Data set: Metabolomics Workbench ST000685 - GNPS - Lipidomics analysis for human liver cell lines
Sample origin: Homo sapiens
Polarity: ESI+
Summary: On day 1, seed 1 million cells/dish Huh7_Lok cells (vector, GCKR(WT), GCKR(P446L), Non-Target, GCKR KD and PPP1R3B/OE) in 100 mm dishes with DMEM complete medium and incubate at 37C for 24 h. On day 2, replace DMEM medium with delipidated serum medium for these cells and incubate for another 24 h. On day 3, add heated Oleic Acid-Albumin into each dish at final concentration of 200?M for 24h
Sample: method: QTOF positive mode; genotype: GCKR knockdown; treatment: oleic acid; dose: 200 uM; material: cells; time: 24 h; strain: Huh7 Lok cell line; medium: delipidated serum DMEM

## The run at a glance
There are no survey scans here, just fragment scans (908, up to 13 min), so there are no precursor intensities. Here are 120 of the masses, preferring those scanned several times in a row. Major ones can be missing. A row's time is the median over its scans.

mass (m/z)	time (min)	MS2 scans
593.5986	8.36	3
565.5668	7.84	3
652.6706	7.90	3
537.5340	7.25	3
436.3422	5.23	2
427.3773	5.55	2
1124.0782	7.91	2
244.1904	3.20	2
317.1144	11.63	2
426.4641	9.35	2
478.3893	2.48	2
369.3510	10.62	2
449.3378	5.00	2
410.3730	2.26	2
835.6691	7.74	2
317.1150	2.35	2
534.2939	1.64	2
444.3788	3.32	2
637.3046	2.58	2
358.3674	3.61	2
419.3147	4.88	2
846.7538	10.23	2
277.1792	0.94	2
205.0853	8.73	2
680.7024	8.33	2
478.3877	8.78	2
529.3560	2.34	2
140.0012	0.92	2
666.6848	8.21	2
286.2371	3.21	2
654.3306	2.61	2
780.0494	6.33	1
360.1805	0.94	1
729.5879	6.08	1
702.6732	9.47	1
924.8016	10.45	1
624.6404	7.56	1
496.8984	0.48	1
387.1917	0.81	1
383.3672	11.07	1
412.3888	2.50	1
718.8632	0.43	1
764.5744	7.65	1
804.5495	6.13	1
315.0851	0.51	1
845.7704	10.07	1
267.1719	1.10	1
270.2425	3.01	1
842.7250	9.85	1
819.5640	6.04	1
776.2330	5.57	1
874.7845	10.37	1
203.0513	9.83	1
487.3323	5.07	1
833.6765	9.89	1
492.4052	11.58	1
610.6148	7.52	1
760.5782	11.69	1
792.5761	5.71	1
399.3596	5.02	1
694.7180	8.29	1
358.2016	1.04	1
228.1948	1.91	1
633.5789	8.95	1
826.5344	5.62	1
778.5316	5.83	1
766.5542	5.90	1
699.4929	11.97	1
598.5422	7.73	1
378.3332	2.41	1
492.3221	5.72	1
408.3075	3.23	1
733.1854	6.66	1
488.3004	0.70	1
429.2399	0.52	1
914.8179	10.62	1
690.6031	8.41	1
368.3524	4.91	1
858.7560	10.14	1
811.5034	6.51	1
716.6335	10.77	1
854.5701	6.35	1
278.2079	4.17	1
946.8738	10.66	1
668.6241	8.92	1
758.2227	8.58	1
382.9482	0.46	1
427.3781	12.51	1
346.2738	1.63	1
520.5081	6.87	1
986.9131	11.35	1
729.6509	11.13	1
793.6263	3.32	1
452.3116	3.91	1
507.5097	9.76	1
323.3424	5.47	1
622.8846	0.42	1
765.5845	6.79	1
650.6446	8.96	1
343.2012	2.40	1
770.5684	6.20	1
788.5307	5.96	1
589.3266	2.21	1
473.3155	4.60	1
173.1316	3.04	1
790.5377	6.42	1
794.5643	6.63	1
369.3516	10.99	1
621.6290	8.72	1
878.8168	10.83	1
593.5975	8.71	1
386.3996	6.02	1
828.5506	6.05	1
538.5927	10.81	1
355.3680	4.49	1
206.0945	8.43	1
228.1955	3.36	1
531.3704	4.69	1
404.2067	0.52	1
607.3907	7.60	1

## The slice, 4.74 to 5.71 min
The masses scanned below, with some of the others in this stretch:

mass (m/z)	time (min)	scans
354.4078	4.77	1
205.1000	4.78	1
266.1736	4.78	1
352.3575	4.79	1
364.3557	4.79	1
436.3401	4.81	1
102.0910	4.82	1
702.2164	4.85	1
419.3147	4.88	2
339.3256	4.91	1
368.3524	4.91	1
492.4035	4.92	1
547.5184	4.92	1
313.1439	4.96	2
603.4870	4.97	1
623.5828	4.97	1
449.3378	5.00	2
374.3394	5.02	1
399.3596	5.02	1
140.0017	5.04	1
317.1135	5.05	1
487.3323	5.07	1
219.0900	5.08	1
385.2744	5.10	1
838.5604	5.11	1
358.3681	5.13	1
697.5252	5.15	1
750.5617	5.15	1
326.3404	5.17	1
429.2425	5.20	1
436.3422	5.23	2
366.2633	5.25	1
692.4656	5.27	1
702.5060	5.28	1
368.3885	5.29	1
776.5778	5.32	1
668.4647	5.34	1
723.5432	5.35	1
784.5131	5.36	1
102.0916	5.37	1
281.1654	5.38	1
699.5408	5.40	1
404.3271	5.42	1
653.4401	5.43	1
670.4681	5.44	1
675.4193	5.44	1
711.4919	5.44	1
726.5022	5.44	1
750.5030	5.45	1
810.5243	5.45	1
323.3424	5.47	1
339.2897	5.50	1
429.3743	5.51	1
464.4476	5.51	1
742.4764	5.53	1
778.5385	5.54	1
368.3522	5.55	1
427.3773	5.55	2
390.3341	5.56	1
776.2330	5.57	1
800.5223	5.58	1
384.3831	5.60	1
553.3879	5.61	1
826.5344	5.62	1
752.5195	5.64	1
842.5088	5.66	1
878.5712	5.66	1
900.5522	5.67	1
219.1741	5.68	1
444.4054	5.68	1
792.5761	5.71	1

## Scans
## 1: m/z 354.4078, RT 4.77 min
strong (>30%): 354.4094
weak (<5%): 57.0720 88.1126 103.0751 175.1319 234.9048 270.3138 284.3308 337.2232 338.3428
Best ion formula, uncertain: C24H52N+.

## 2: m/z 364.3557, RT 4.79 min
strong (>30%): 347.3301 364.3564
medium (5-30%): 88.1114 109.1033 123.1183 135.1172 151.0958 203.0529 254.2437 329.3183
Best ion formula, uncertain: C24H46NO+. Estimated probability 0.80.
Fragment ions: 88.1114 = C5H14N+ | 135.1172 = C10H15+ | 329.3183 = C24H41+ (loss of H2O + NH3) | 347.3301 = C24H43O+ (loss of NH3) | 364.3564 = C24H46NO+ (precursor)

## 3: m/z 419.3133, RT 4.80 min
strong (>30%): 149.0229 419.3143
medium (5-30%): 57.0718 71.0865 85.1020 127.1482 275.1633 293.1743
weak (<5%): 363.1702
[M+H]+ of C26H42O4; probably Diisononyl phthalate, CC(C)CCCCCCOC(=O)c1ccccc1C(=O)OCCCCCCC(C)C or a near isomer. Estimated probability 0.76.
Fragment ions: 71.0865 = C5H11+ | 85.1020 = C6H13+ | 127.1482 = C9H19+ | 149.0229 = C8H5O3+ | 275.1633 = C17H23O3+ | 293.1743 = C17H25O4+ | 419.3143 = C26H43O4+ (precursor)

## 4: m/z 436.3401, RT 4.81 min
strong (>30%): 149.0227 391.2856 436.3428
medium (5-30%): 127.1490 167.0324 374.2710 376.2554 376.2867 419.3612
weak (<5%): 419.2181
Appears at about the same time as scan 3, and the two masses fit one molecule, C26H42O4, as [M+H]+ there and [M+NH4]+ here. The ion is then C26H46NO4+.
Fragment ions: 127.1490 = C9H19+ | 149.0227 = C8H5O3+ | 167.0324 = C8H7O4+ | 374.2710 = C23H36NO3+ | 376.2867 = C23H38NO3+ (loss of C3H8O) | 391.2856 = C24H39O4+ (loss of C2H7N) | 436.3428 = C26H46NO4+ (precursor)

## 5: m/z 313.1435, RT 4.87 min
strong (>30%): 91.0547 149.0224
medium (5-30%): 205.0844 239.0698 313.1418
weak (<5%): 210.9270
Tentatively Benzyl butyl phthalate, CCCCOC(=O)c1ccccc1C(=O)OCc1ccccc1 or a related isomer (C19H20O4, [M+H]+). Estimated probability 0.51. Likely class: Benzene and substituted derivatives.
Fragment ions: 91.0547 = C7H7+ | 149.0224 = C8H5O3+ | 205.0844 = C12H13O3+ | 239.0698 = C15H11O3+ (loss of C4H10O) | 313.1418 = C19H21O4+ (precursor)

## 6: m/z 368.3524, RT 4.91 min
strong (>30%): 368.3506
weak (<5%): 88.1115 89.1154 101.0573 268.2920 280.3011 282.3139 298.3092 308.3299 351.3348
Best ion formula, uncertain: C23H46NO2+. Estimated probability 0.86.
Fragment ions: 88.1115 = C5H14N+ | 280.3011 = C19H38N+ (loss of C4H8O2) | 282.3139 = C19H40N+ (loss of C4H6O2) | 298.3092 = C19H40NO+ (loss of C4H6O) | 308.3299 = C21H42N+ (loss of C2H4O2) | 368.3506 = C23H46NO2+ (precursor)

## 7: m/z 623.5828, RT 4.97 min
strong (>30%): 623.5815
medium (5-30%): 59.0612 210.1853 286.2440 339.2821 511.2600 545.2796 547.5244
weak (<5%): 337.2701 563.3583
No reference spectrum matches. No formula scored well. Small ions: 59.0612 C2H7N2+.

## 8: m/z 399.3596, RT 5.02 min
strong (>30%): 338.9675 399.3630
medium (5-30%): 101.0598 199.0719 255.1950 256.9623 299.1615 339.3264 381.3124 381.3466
Best ion formula, uncertain: C28H47O+. A better scan would help confirm this.

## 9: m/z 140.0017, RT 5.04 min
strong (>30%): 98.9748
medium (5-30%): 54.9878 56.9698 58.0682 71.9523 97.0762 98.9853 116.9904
Likely inorganic or metal-containing ion. Estimated probability 0.80.

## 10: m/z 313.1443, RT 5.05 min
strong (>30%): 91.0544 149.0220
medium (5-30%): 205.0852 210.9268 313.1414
Tentatively Benzyl butyl phthalate, CCCCOC(=O)c1ccccc1C(=O)OCc1ccccc1 or a related isomer (C19H20O4, [M+H]+). Estimated probability 0.51.
Fragment ions: 91.0544 = C7H7+ | 149.0220 = C8H5O3+ | 205.0852 = C12H13O3+ | 313.1414 = C19H21O4+ (precursor)

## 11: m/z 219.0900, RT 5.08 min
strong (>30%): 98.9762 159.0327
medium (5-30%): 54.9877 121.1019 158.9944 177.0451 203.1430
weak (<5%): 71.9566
Likely metal adduct ion. Estimated probability 0.71.

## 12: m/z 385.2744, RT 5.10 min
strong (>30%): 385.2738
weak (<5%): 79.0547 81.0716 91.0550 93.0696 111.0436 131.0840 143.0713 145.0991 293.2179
Best ion formula, uncertain: C25H37O3+.

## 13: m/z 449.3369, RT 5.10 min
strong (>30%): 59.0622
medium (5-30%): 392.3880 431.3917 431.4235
Best ion formula, uncertain: C29H46NaO2+. This ion alone may not settle the call.

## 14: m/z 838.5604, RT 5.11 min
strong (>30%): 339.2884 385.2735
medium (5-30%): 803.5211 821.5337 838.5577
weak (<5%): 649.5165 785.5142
Best ion formula, uncertain: C46H81NO10P+.
Fragment ions: 339.2884 = C21H39O3+ | 785.5142 = C46H74O8P+ (loss of 2 H2O + NH3) | 803.5211 = C46H76O9P+ (loss of H2O + NH3) | 821.5337 = C46H78O10P+ (loss of NH3) | 838.5577 = C46H81NO10P+ (precursor)

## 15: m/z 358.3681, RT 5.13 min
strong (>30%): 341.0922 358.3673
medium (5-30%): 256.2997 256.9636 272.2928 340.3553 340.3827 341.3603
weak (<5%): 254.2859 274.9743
Best ion formula, uncertain: C22H48NO2+.

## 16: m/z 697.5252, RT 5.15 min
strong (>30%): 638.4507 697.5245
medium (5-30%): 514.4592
[M+Na]+ of SM 32:1;O2, C37H75N2O6P. Estimated probability 0.97.
Fragment ions: 638.4507 = C34H66NNaO6P+ (loss of C3H9N) | 697.5245 = C37H75N2NaO6P+ (precursor)

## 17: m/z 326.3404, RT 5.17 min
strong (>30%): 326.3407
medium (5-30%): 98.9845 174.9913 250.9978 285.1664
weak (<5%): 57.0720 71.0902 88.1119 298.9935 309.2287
Best ion formula, uncertain: C21H44NO+. This spectrum alone may not be enough to confirm it.

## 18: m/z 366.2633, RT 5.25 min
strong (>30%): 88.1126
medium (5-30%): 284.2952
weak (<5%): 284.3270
Best ion formula, uncertain: C21H36NO4+. A better scan would help confirm this. Estimated probability 0.80.
Fragment ions: 88.1126 = C5H14N+

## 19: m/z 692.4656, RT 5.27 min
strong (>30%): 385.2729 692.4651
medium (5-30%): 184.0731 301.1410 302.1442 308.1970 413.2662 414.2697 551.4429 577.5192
The ion is C39H67NO7P+. A better scan would help confirm this. Estimated probability 0.90.
Fragment ions: 184.0731 = C5H15NO4P+ | 308.1970 = C14H31NO4P+ | 692.4651 = C39H67NO7P+ (precursor)

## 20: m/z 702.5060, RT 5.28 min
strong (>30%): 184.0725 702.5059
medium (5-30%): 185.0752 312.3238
Fragments are those of a phosphatidylcholine. Mass fits PC 30:2, C38H72NO8P, as [M+H]+.
Fragment ions: 184.0725 = C5H15NO4P+ | 312.3238 = C20H42NO+ | 702.5059 = C38H73NO8P+ (precursor)

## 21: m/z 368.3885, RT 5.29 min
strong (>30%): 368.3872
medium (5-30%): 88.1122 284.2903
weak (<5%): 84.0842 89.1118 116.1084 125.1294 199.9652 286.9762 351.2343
Ion C24H50NO+, likely [M+H]+ of C24H49NO; structure open.

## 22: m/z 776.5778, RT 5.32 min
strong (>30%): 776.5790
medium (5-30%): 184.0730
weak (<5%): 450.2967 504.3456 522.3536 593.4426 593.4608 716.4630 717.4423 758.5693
A weak lead: PC 34:1;O, C42H82NO9P, [M+H]+. Estimated probability 0.60.
Fragment ions: 184.0730 = C5H15NO4P+ | 450.2967 = C22H45NO6P+ | 504.3456 = C26H51NO6P+ | 522.3536 = C26H53NO7P+ | 758.5693 = C42H81NO8P+ (loss of H2O) | 776.5790 = C42H83NO9P+ (precursor)

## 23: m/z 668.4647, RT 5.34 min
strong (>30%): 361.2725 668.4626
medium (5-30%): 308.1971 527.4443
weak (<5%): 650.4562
A weak lead: PE O-32:5, C37H66NO7P, [M+H]+. Estimated probability 0.61.
Fragment ions: 308.1971 = C14H31NO4P+ | 361.2725 = C23H37O3+ | 527.4443 = C35H59O3+ | 650.4562 = C37H65NO6P+ (loss of H2O) | 668.4626 = C37H67NO7P+ (precursor)

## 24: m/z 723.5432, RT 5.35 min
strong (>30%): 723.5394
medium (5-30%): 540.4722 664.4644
A weak lead: SM 34:2;O2, C39H77N2O6P, [M+Na]+. Estimated probability 0.55.
Fragment ions: 664.4644 = C36H68NNaO6P+ (loss of C3H9N) | 723.5394 = C39H77N2NaO6P+ (precursor)

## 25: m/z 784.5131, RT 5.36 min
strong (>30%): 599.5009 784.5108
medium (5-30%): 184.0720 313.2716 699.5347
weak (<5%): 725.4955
Fragments are those of a phosphatidylserine. Mass fits PS 36:4, C42H74NO10P, as [M+H]+. Sum composition; the individual chains are not resolved.
Fragment ions: 313.2716 = C19H37O3+ | 599.5009 = C39H67O4+ | 784.5108 = C42H75NO10P+ (precursor)

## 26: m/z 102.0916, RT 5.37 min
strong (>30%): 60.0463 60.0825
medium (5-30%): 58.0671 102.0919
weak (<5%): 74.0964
Best ion formula, uncertain: C5H12NO+. Some main peaks are unassigned, so the spectrum may be mixed.

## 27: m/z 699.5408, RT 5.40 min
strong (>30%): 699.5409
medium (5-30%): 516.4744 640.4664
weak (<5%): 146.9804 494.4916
Ion C37H77N2NaO6P+, likely [M+Na]+ of C37H77N2O6P; structure open. Estimated probability 0.96.
Fragment ions: 494.4916 = C32H64NO2+ | 640.4664 = C34H68NNaO6P+ (loss of C3H9N) | 699.5409 = C37H77N2NaO6P+ (precursor)

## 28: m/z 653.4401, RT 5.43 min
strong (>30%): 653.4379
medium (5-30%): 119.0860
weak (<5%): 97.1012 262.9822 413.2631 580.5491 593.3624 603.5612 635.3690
Best ion formula, uncertain: C40H61O7+. This ion alone may not settle the call. Estimated probability 0.85.
Fragment ions: 97.1012 = C7H13+ | 119.0860 = C9H11+ | 653.4379 = C40H61O7+ (precursor)

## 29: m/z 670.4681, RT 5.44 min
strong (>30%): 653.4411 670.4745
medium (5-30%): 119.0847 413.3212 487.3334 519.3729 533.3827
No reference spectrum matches. No formula scored well. Precursor loses NH3 to 653.4411.

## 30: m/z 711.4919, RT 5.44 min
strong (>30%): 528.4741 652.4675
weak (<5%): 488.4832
Best ion formula, uncertain: C42H67N2O7+. This ion alone may not settle the call. Estimated probability 0.83.
Fragment ions: 488.4832 = C33H62NO+ | 652.4675 = C41H64O6+•

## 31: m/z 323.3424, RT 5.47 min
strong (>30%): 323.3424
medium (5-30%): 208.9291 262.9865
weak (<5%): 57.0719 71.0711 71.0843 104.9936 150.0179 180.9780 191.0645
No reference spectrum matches. No formula scored well. Small ions: 71.0843 C5H11+.

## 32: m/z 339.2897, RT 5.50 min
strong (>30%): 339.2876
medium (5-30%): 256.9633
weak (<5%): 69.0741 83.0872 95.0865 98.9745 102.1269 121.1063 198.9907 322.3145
The ion is C21H39O3+. A better scan would help confirm this.

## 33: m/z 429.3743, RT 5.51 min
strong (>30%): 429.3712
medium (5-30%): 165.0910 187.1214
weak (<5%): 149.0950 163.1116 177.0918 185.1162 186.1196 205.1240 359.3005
The ion is C29H49O2+. A better scan would help confirm this.

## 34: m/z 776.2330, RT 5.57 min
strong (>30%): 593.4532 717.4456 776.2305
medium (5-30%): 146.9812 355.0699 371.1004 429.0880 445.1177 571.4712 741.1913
Likely siloxane background ion. A better scan would help confirm this. Estimated probability 0.93.

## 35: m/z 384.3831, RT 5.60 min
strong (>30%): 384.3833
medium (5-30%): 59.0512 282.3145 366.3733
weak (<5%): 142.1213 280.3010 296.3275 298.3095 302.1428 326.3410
The ion is C24H50NO2+. Estimated probability 0.99.
Fragment ions: 142.1213 = C8H16NO+ | 280.3010 = C19H38N+ | 282.3145 = C19H40N+ | 298.3095 = C19H40NO+ (loss of C5H10O) | 326.3410 = C21H44NO+ (loss of C3H6O) | 366.3733 = C24H48NO+ (loss of H2O) | 384.3833 = C24H50NO2+ (precursor)

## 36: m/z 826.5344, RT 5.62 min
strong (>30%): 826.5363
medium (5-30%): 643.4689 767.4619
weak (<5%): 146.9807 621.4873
Ion C46H78NNaO8P+, likely [M+Na]+ of C46H78NO8P; structure open. Estimated probability 0.82.
Fragment ions: 146.9807 = C2H5NaO4P+ | 767.4619 = C43H69NaO8P+ (loss of C3H9N) | 826.5363 = C46H78NNaO8P+ (precursor)

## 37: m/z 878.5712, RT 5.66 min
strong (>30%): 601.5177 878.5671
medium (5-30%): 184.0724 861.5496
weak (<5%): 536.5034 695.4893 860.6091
The ion is C45H85NO13P+. Estimated probability 0.95.
Fragment ions: 184.0724 = C5H15NO4P+ | 536.5034 = C34H66NO3+ | 601.5177 = C39H69O4+ | 861.5496 = C45H82O13P+ (loss of NH3) | 878.5671 = C45H85NO13P+ (precursor)

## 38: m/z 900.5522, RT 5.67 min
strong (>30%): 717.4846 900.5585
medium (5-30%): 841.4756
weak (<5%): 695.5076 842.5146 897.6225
The ion is C45H84NNaO13P+. This ion alone may not settle the call. Estimated probability 0.92.

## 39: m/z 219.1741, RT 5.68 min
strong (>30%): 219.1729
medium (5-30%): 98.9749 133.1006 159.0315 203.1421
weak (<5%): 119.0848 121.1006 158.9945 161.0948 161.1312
The ion is C15H23O+.

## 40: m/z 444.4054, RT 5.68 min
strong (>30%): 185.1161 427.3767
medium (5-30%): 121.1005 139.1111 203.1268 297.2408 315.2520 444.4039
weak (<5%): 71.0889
The ion is C26H54NO4+. Estimated probability 1.00. Likely class: Fatty Acyls.
Fragment ions: 121.1005 = C9H13+ | 139.1111 = C9H15O+ | 185.1161 = C10H17O3+ | 203.1268 = C10H19O4+ | 315.2520 = C18H35O4+ | 427.3767 = C26H51O4+ (loss of NH3) | 444.4039 = C26H54NO4+ (precursor)

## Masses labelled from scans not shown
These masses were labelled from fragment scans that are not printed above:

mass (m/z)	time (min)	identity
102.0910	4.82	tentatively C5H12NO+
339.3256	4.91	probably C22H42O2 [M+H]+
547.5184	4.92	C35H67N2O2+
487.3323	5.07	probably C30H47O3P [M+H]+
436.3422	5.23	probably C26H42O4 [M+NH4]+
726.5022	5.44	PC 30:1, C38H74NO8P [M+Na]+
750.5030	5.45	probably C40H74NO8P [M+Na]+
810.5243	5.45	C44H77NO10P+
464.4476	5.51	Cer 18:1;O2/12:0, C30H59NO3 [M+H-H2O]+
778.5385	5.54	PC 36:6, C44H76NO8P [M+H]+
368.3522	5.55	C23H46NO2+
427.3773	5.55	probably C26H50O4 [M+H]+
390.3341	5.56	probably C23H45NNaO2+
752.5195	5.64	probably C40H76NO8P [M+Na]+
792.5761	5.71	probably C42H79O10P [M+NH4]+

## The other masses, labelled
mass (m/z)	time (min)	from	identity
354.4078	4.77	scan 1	tentatively C24H52N+
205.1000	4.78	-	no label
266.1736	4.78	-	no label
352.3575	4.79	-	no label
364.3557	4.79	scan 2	tentatively C24H46NO+
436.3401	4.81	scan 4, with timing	probably [M+NH4]+ of the molecule that gives 419.3147 (likely Diisononyl phthalate or an isomer), usually a lab contaminant
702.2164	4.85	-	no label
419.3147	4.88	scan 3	likely Diisononyl phthalate or an isomer, C26H42O4 [M+H]+, usually a lab contaminant
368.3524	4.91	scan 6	tentatively C23H46NO2+
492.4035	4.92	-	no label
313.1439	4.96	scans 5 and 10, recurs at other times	tentatively Benzyl butyl phthalate or an isomer, C19H20O4 [M+H]+, usually a lab contaminant (perhaps background, or a peak's tail)
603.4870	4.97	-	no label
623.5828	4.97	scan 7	no label
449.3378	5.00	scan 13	tentatively C29H46NaO2+
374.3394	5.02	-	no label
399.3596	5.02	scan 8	tentatively C28H47O+
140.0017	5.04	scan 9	probably an inorganic or metal-containing ion
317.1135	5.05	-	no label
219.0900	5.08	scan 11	probably a metal adduct ion
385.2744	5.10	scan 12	tentatively C25H37O3+
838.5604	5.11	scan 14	tentatively C46H81NO10P+
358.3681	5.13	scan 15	tentatively C22H48NO2+
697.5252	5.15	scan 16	SM 32:1;O2, C37H75N2O6P [M+Na]+
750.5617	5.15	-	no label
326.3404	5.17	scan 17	tentatively C21H44NO+
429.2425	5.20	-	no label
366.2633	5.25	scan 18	tentatively C21H36NO4+
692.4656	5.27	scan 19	probably C39H67NO7P+
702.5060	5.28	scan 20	PC 30:2, C38H72NO8P [M+H]+
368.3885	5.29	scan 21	probably C24H49NO [M+H]+
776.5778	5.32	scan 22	tentatively PC 34:1;O, C42H82NO9P [M+H]+
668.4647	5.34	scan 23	tentatively PE O-32:5, C37H66NO7P [M+H]+
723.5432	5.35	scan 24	tentatively SM 34:2;O2, C39H77N2O6P [M+Na]+
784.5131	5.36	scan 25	PS 36:4, C42H74NO10P [M+H]+
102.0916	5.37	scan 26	tentatively C5H12NO+ (the spectrum may be mixed)
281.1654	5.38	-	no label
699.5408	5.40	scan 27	probably C37H77N2O6P [M+Na]+
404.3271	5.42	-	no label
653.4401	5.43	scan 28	tentatively C40H61O7+
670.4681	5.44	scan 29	no label
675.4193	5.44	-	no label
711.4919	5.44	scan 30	tentatively C42H67N2O7+
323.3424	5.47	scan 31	no label
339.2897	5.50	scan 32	probably C21H39O3+
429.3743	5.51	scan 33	probably C29H49O2+
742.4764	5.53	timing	probably [M+K]+ of the molecule that gives 726.5022 (PC 30:1)
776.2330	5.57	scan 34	probably a siloxane background ion
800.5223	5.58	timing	probably [M+Na]+ of the molecule that gives 778.5385 (PC 36:6)
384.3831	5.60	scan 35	C24H50NO2+
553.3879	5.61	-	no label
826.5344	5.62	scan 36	probably C46H78NO8P [M+Na]+
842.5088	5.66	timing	probably [M+K]+ of the molecule that gives 826.5344 (C46H78NO8P)
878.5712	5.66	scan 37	C45H85NO13P+
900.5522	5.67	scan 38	probably C45H84NNaO13P+
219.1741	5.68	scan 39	probably C15H23O+
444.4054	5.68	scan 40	C26H54NO4+

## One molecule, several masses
- At 4.88 min, 2 masses probably come from one molecule, likely Diisononyl phthalate or an isomer (C26H42O4), usually a lab contaminant: 419.3147 [M+H]+ and 436.3401 [M+NH4]+.
- At 5.44 min, 2 masses probably come from one molecule, PC 30:1 (C38H74NO8P): 726.5022 [M+Na]+ and 742.4764 [M+K]+.
- At 5.54 min, 2 masses probably come from one molecule, PC 36:6 (C44H76NO8P): 778.5385 [M+H]+ and 800.5223 [M+Na]+.
- At 5.62 min, 2 masses probably come from one molecule, C46H78NO8P: 826.5344 [M+Na]+ and 842.5088 [M+K]+.